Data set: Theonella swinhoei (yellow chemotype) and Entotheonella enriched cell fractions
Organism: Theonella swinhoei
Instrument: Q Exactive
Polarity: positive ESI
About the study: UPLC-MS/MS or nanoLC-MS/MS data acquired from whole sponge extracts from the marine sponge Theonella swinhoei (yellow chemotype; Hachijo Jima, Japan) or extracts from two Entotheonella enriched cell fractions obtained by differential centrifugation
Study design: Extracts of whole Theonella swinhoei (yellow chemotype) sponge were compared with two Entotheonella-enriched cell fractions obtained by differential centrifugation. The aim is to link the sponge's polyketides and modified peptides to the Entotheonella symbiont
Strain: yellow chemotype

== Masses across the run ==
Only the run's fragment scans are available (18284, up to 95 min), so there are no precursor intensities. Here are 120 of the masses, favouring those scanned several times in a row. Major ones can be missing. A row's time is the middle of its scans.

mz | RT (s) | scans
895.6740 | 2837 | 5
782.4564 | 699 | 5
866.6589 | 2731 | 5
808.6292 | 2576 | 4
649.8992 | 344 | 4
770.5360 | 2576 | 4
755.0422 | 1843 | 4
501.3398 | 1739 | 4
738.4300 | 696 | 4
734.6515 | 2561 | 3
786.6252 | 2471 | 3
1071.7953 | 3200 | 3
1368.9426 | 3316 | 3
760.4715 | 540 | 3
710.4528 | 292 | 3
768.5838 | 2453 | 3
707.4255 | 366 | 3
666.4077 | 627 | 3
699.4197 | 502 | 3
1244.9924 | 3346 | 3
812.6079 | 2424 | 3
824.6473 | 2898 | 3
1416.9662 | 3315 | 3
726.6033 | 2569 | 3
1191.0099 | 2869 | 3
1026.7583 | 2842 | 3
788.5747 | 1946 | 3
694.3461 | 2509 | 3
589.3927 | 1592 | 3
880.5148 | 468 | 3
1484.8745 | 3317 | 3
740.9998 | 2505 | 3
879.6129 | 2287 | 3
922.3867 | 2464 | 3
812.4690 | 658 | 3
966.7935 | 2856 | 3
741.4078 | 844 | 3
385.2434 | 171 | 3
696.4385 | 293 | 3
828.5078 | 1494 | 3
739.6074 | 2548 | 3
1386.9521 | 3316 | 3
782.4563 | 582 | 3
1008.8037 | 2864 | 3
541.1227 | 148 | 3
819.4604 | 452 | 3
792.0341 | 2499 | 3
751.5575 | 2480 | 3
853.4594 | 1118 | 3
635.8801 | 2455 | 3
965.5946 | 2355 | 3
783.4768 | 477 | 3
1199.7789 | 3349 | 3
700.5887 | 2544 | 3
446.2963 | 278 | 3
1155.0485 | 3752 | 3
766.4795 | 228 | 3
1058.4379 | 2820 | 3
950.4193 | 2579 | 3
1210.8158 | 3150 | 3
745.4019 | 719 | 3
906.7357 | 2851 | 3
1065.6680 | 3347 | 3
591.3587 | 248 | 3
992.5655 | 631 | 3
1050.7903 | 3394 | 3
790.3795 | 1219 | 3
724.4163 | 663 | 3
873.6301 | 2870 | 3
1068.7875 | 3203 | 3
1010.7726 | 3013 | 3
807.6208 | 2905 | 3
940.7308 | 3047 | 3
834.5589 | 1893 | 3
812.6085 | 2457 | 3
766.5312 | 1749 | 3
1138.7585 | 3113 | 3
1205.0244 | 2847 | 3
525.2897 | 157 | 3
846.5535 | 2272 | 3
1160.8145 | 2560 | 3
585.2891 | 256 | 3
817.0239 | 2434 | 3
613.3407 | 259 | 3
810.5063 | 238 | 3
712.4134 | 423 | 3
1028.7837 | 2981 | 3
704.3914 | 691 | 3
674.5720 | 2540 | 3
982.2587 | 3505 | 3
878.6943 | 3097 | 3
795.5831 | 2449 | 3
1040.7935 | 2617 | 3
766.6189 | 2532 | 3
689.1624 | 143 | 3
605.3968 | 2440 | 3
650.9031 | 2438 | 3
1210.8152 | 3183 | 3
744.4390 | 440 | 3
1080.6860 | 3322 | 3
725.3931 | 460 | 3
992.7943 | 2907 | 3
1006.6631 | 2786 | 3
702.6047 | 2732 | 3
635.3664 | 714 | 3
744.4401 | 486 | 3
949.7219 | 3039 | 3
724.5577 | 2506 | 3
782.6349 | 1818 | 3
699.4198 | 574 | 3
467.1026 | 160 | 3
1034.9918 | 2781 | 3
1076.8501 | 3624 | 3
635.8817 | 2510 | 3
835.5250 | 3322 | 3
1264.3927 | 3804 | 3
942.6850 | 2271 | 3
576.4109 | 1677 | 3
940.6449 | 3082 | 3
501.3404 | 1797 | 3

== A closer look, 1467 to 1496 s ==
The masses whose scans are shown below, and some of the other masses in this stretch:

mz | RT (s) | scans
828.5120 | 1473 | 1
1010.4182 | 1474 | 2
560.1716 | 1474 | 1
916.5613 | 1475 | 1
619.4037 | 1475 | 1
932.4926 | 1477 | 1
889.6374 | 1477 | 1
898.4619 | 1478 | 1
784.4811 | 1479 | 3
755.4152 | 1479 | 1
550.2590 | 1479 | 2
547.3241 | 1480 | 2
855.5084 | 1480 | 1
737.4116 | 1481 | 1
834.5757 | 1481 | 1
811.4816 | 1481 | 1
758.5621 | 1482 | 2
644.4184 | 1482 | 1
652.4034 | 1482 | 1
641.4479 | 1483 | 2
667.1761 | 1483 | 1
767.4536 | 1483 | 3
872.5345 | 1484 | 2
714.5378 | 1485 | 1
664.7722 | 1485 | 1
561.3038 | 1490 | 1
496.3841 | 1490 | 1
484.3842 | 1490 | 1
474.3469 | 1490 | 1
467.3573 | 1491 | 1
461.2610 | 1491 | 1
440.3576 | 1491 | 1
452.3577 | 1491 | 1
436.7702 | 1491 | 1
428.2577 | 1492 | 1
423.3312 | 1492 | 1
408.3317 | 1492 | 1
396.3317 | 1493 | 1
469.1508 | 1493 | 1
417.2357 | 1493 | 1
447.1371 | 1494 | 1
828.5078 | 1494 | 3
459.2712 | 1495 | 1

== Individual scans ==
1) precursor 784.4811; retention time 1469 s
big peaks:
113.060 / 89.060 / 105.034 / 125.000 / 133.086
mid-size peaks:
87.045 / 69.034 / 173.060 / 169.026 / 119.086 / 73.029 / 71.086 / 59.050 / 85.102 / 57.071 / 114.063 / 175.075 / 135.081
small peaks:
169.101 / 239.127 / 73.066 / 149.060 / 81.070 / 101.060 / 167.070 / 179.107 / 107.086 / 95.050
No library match. Formula: undetermined. By mass alone: 89.060 C4H9O2+, 87.045 C4H7O2+, 85.102 C6H13+, 73.029 C3H5O2+, 71.086 C5H11+, 59.050 C3H7O+, 57.071 C4H9+.

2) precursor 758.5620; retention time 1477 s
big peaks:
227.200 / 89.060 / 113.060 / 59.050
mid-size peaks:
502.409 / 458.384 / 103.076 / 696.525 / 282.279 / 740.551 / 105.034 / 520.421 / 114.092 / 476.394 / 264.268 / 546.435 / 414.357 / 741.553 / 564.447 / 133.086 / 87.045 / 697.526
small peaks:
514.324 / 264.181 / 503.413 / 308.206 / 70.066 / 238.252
Tentative composition C38H80NO13+.
Assigned peaks:
  740.551 C38H78NO12+
  696.525 C36H74NO11+
  564.447 C30H62NO8+
  520.421 C28H58NO7+
  514.324 C23H48NO11+
  476.394 C26H54NO6+
  414.357 C24H48NO4+
  308.206 C14H30NO6+
  282.279 C18H36NO+
  264.268 C18H34N+
  264.181 C12H26NO5+
  238.252 C16H32N+
  227.200 C14H27O2+
  114.092 C6H12NO+
  113.060 C6H9O2+
  105.034 C7H5O+
  103.076 C5H11O2+
  89.060 C4H9O2+
  87.045 C4H7O2+
  70.066 C4H8N+
  59.050 C3H7O+

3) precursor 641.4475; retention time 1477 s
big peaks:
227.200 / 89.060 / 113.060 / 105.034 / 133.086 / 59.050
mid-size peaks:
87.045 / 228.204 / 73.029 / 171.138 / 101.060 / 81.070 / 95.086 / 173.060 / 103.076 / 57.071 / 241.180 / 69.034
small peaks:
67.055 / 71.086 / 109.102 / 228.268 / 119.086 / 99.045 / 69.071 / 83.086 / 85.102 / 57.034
Tentative composition C32H65O12+.
Ranked candidates for C32H64O12 [M+H]+:
  CCCCCCCCCCCC(=O)OCCOCCOCCOCCOCCOCCOCCOCCOCCOCCO 21%
  not listed 79%
Assigned peaks:
  241.180 C14H25O3+
  227.200 C14H27O2+
  171.138 C10H19O2+
  119.086 C9H11+
  113.060 C6H9O2+
  109.102 C8H13+
  105.034 C7H5O+
  103.076 C5H11O2+
  101.060 C5H9O2+
  99.045 C5H7O2+
  95.086 C7H11+
  89.060 C4H9O2+
  87.045 C4H7O2+
  81.070 C6H9+
  73.029 C3H5O2+
  71.086 C5H11+
  69.071 C5H9+
  69.034 C4H5O+
  67.055 C5H7+
  59.050 C3H7O+
  57.071 C4H9+

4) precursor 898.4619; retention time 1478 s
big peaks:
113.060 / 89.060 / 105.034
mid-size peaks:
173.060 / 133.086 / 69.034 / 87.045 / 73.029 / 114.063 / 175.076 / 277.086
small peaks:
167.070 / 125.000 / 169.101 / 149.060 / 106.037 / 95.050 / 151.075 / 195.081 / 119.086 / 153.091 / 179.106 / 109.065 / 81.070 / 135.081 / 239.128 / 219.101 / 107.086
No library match. Formula: undetermined. By mass alone: 89.060 C4H9O2+, 87.045 C4H7O2+, 73.029 C3H5O2+.

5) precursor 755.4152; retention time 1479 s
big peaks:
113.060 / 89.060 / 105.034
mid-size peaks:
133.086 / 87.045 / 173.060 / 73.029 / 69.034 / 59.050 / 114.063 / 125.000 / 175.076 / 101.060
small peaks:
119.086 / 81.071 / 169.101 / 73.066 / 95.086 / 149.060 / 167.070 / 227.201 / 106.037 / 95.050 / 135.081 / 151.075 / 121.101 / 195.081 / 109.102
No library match. Formula: undetermined. By mass alone: 89.060 C4H9O2+, 87.045 C4H7O2+, 73.029 C3H5O2+, 59.050 C3H7O+.

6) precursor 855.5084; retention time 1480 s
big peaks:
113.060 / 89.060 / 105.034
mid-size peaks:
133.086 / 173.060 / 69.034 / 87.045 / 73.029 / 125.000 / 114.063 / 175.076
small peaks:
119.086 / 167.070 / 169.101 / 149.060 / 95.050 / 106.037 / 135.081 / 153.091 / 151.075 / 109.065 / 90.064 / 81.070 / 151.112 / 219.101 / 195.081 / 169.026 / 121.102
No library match. Formula: undetermined. By mass alone: 89.060 C4H9O2+, 87.045 C4H7O2+, 73.029 C3H5O2+.

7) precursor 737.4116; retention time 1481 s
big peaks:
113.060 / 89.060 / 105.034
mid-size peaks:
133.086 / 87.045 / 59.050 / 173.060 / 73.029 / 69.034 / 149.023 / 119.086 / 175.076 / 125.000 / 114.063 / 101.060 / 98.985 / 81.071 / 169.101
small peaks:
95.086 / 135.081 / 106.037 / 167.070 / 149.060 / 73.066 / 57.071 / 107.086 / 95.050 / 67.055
Tentative composition C39H61O13+.
Assigned peaks:
  175.076 C11H11O2+
  169.101 C13H13+
  167.070 C9H11O3+
  135.081 C9H11O+
  119.086 C9H11+
  113.060 C6H9O2+
  105.034 C7H5O+
  101.060 C5H9O2+
  95.086 C7H11+
  89.060 C4H9O2+
  87.045 C4H7O2+
  81.071 C6H9+
  73.029 C3H5O2+
  69.034 C4H5O+
  59.050 C3H7O+

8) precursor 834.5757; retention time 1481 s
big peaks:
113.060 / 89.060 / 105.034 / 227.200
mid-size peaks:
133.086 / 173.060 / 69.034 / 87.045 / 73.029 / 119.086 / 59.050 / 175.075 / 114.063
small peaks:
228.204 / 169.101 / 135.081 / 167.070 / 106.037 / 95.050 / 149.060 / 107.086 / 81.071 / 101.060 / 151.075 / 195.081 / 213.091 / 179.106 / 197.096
Tentative composition C40H84NO16+.
Ranked candidates for C40H80O16 [M+NH4]+:
  CCCCCCCCCCCC(=O)OCCOCCOCCOCCOCCOCCOCCOCCOCCOCCOCCOCCOCCOCCO 13%
  not listed 87%
Assigned peaks:
  227.200 C14H27O2+
  175.075 C11H11O2+
  169.101 C13H13+
  167.070 C9H11O3+
  135.081 C9H11O+
  119.086 C9H11+
  113.060 C6H9O2+
  105.034 C7H5O+
  89.060 C4H9O2+
  87.045 C4H7O2+
  73.029 C3H5O2+
  69.034 C4H5O+
  59.050 C3H7O+

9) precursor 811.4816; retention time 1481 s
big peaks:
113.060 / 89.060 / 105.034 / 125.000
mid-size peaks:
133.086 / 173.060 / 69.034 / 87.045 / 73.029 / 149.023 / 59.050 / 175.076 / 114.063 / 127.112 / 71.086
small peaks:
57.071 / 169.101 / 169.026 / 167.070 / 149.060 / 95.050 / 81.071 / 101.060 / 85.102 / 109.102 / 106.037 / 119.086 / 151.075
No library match. Formula: undetermined. By mass alone: 89.060 C4H9O2+, 87.045 C4H7O2+, 73.029 C3H5O2+, 71.086 C5H11+, 59.050 C3H7O+.

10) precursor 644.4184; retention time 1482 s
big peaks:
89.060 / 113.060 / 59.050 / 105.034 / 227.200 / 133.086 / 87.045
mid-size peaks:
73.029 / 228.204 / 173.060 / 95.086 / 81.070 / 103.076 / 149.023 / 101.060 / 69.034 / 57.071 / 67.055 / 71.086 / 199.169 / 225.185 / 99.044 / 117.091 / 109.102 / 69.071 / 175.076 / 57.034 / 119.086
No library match. Tentative formulas, best first: C30H62NO13+, score 0.15. By mass alone: 89.060 C4H9O2+, 87.045 C4H7O2+, 81.070 C6H9+, 73.029 C3H5O2+, 71.086 C5H11+, 69.071 C5H9+, 67.055 C5H7+, 59.050 C3H7O+, 57.071 C4H9+, 57.034 C3H5O+.

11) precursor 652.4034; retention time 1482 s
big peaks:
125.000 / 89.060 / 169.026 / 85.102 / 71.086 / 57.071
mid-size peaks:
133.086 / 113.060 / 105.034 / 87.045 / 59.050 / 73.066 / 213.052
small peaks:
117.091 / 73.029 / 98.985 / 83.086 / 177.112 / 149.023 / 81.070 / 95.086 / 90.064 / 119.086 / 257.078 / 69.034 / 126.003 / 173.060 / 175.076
Tentative composition C30H63KNO11+. This ion alone may not settle the call.
Assigned peaks:
  213.052 C8H14KO4+
  169.026 C6H10KO3+
  125.000 C4H6KO2+
  117.091 C6H13O2+
  113.060 C6H9O2+
  105.034 C7H5O+
  98.985 C2H4KO2+
  89.060 C4H9O2+
  87.045 C4H7O2+
  85.102 C6H13+
  73.066 C4H9O+
  73.029 C3H5O2+
  71.086 C5H11+
  59.050 C3H7O+
  57.071 C4H9+

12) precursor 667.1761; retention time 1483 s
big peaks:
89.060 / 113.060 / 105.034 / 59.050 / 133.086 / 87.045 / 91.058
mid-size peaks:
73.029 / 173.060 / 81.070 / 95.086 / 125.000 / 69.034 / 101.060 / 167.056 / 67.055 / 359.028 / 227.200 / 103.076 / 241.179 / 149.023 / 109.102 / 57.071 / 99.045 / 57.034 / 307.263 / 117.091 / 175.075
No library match. Formula: undetermined. By mass alone: 89.060 C4H9O2+, 87.045 C4H7O2+, 73.029 C3H5O2+, 67.055 C5H7+, 59.050 C3H7O+, 57.071 C4H9+, 57.034 C3H5O+.

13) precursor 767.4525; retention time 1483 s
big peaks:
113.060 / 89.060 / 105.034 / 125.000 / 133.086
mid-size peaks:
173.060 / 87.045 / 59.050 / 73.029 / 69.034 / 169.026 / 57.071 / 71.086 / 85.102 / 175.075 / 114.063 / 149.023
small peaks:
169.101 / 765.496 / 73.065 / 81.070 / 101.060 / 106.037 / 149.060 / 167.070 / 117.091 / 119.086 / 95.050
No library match. Formula: undetermined. By mass alone: 89.060 C4H9O2+, 87.045 C4H7O2+, 85.102 C6H13+, 73.029 C3H5O2+, 71.086 C5H11+, 59.050 C3H7O+, 57.071 C4H9+.

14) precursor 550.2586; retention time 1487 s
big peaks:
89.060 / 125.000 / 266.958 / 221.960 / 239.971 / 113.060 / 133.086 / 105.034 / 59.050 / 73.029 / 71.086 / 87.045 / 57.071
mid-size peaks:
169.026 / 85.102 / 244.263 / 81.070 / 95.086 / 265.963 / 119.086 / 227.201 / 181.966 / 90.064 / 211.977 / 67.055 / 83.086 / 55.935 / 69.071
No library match. Formula: undetermined. By mass alone: 89.060 C4H9O2+, 87.045 C4H7O2+, 85.102 C6H13+, 83.086 C6H11+, 73.029 C3H5O2+, 71.086 C5H11+, 69.071 C5H9+, 67.055 C5H7+, 59.050 C3H7O+, 57.071 C4H9+.

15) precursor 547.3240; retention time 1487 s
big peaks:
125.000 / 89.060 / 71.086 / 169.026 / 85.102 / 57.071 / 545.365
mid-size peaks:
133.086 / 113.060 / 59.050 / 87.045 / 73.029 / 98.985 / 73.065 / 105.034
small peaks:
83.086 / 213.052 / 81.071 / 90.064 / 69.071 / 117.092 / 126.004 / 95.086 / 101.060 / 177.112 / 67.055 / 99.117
Ion C24H52O11P+, likely [M+H]+ of C24H51O11P; structure open.
Ranked candidates for C24H51O11P [M+H]+:
  CCCCCCCCCCOCCOCCOCCOCCOCCOCCOCCOP(=O)(O)O (in silico) 21%
  not listed 79%
Assigned peaks:
  169.026 C4H10O5P+
  125.000 C2H6O4P+
  113.060 C6H9O2+
  105.034 C7H5O+
  98.985 H4O4P+
  89.060 C4H9O2+
  87.045 C4H7O2+
  85.102 C6H13+
  83.086 C6H11+
  73.065 C4H9O+
  73.029 C3H5O2+
  71.086 C5H11+
  59.050 C3H7O+
  57.071 C4H9+

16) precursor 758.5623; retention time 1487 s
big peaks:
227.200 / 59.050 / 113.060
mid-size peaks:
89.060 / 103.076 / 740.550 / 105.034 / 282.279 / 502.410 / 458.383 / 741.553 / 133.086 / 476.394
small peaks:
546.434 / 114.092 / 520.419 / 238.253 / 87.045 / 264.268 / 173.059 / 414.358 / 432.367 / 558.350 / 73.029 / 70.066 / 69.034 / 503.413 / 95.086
Tentative composition C38H80NO13+.
Assigned peaks:
  740.550 C38H78NO12+
  520.419 C28H58NO7+
  476.394 C26H54NO6+
  282.279 C18H36NO+
  238.253 C16H32N+
  227.200 C14H27O2+
  114.092 C6H12NO+
  113.060 C6H9O2+
  105.034 C7H5O+
  103.076 C5H11O2+
  89.060 C4H9O2+
  87.045 C4H7O2+
  59.050 C3H7O+

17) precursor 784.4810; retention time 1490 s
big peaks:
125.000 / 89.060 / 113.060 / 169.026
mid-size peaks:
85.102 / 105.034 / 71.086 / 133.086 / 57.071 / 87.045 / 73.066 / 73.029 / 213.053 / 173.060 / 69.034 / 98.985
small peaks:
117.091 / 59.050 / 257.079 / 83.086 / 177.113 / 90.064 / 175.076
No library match. Formula: undetermined. By mass alone: 89.060 C4H9O2+, 87.045 C4H7O2+, 85.102 C6H13+, 73.029 C3H5O2+, 71.086 C5H11+, 57.071 C4H9+.

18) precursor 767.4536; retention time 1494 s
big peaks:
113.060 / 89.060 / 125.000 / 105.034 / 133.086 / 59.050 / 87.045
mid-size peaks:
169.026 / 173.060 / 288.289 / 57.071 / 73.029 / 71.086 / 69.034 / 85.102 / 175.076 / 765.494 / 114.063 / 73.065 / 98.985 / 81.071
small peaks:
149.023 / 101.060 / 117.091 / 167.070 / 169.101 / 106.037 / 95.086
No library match. Formula: undetermined. By mass alone: 89.060 C4H9O2+, 87.045 C4H7O2+, 85.102 C6H13+, 81.071 C6H9+, 73.029 C3H5O2+, 71.086 C5H11+, 59.050 C3H7O+, 57.071 C4H9+.

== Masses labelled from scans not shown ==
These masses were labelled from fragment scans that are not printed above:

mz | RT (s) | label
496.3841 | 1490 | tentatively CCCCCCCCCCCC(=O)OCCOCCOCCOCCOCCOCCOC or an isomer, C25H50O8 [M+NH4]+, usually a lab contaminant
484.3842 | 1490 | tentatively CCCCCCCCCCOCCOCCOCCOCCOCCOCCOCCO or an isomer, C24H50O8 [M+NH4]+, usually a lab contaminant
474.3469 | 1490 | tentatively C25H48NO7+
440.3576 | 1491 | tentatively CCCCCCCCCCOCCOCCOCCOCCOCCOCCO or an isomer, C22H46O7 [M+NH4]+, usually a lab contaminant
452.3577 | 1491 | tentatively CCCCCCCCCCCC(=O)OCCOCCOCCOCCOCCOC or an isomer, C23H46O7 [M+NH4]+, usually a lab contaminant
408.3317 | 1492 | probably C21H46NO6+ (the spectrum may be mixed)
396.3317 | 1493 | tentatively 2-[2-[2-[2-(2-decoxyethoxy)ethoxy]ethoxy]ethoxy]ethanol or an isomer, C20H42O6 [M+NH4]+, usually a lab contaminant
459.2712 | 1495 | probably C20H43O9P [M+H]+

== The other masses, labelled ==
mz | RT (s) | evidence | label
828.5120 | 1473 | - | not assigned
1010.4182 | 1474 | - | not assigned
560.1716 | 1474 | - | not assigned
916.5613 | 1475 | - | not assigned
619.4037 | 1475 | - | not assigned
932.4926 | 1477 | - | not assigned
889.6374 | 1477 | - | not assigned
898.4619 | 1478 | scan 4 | not assigned
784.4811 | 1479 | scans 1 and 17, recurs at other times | not assigned (perhaps background, or a peak's tail)
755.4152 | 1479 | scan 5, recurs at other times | not assigned (perhaps background, or a peak's tail)
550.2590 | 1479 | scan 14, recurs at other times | not assigned (perhaps background, or a peak's tail)
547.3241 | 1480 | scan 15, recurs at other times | probably C24H51O11P [M+H]+ (perhaps background, or a peak's tail)
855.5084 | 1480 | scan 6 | not assigned
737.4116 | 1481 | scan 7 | tentatively C39H61O13+
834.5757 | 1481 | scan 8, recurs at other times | tentatively C40H84NO16+ (perhaps background, or a peak's tail)
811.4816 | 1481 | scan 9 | not assigned
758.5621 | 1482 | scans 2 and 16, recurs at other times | tentatively C38H80NO13+ (perhaps background, or a peak's tail)
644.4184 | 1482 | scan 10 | not assigned
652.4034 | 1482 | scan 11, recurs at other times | tentatively C30H63KNO11+ (perhaps background, or a peak's tail)
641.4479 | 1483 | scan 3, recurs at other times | tentatively C32H65O12+ (perhaps background, or a peak's tail)
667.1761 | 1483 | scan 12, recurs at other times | not assigned (perhaps background, or a peak's tail)
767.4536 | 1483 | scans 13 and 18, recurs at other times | not assigned (perhaps background, or a peak's tail)
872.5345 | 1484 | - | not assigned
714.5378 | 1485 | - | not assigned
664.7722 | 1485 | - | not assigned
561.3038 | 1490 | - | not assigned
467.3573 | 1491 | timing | probably [M+H]+ of the molecule that gives 484.3842 (tentatively CCCCCCCCCCOCCOCCOCCOCCOCCOCCOCCO or an isomer), usually a lab contaminant
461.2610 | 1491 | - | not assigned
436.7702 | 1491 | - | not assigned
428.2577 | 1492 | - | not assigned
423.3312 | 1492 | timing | probably [M+H]+ of the molecule that gives 440.3576 (tentatively CCCCCCCCCCOCCOCCOCCOCCOCCOCCO or an isomer), usually a lab contaminant
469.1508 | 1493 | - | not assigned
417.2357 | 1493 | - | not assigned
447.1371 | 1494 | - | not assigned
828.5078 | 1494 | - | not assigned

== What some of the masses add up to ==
- At 1490 s, 2 masses probably come from one molecule, tentatively CCCCCCCCCCOCCOCCOCCOCCOCCOCCOCCO or an isomer (C24H50O8), usually a lab contaminant: 484.3842 [M+NH4]+ and 467.3573 [M+H]+.
- At 1491 s, 2 masses probably come from one molecule, tentatively CCCCCCCCCCOCCOCCOCCOCCOCCOCCO or an isomer (C22H46O7), usually a lab contaminant: 440.3576 [M+NH4]+ and 423.3312 [M+H]+.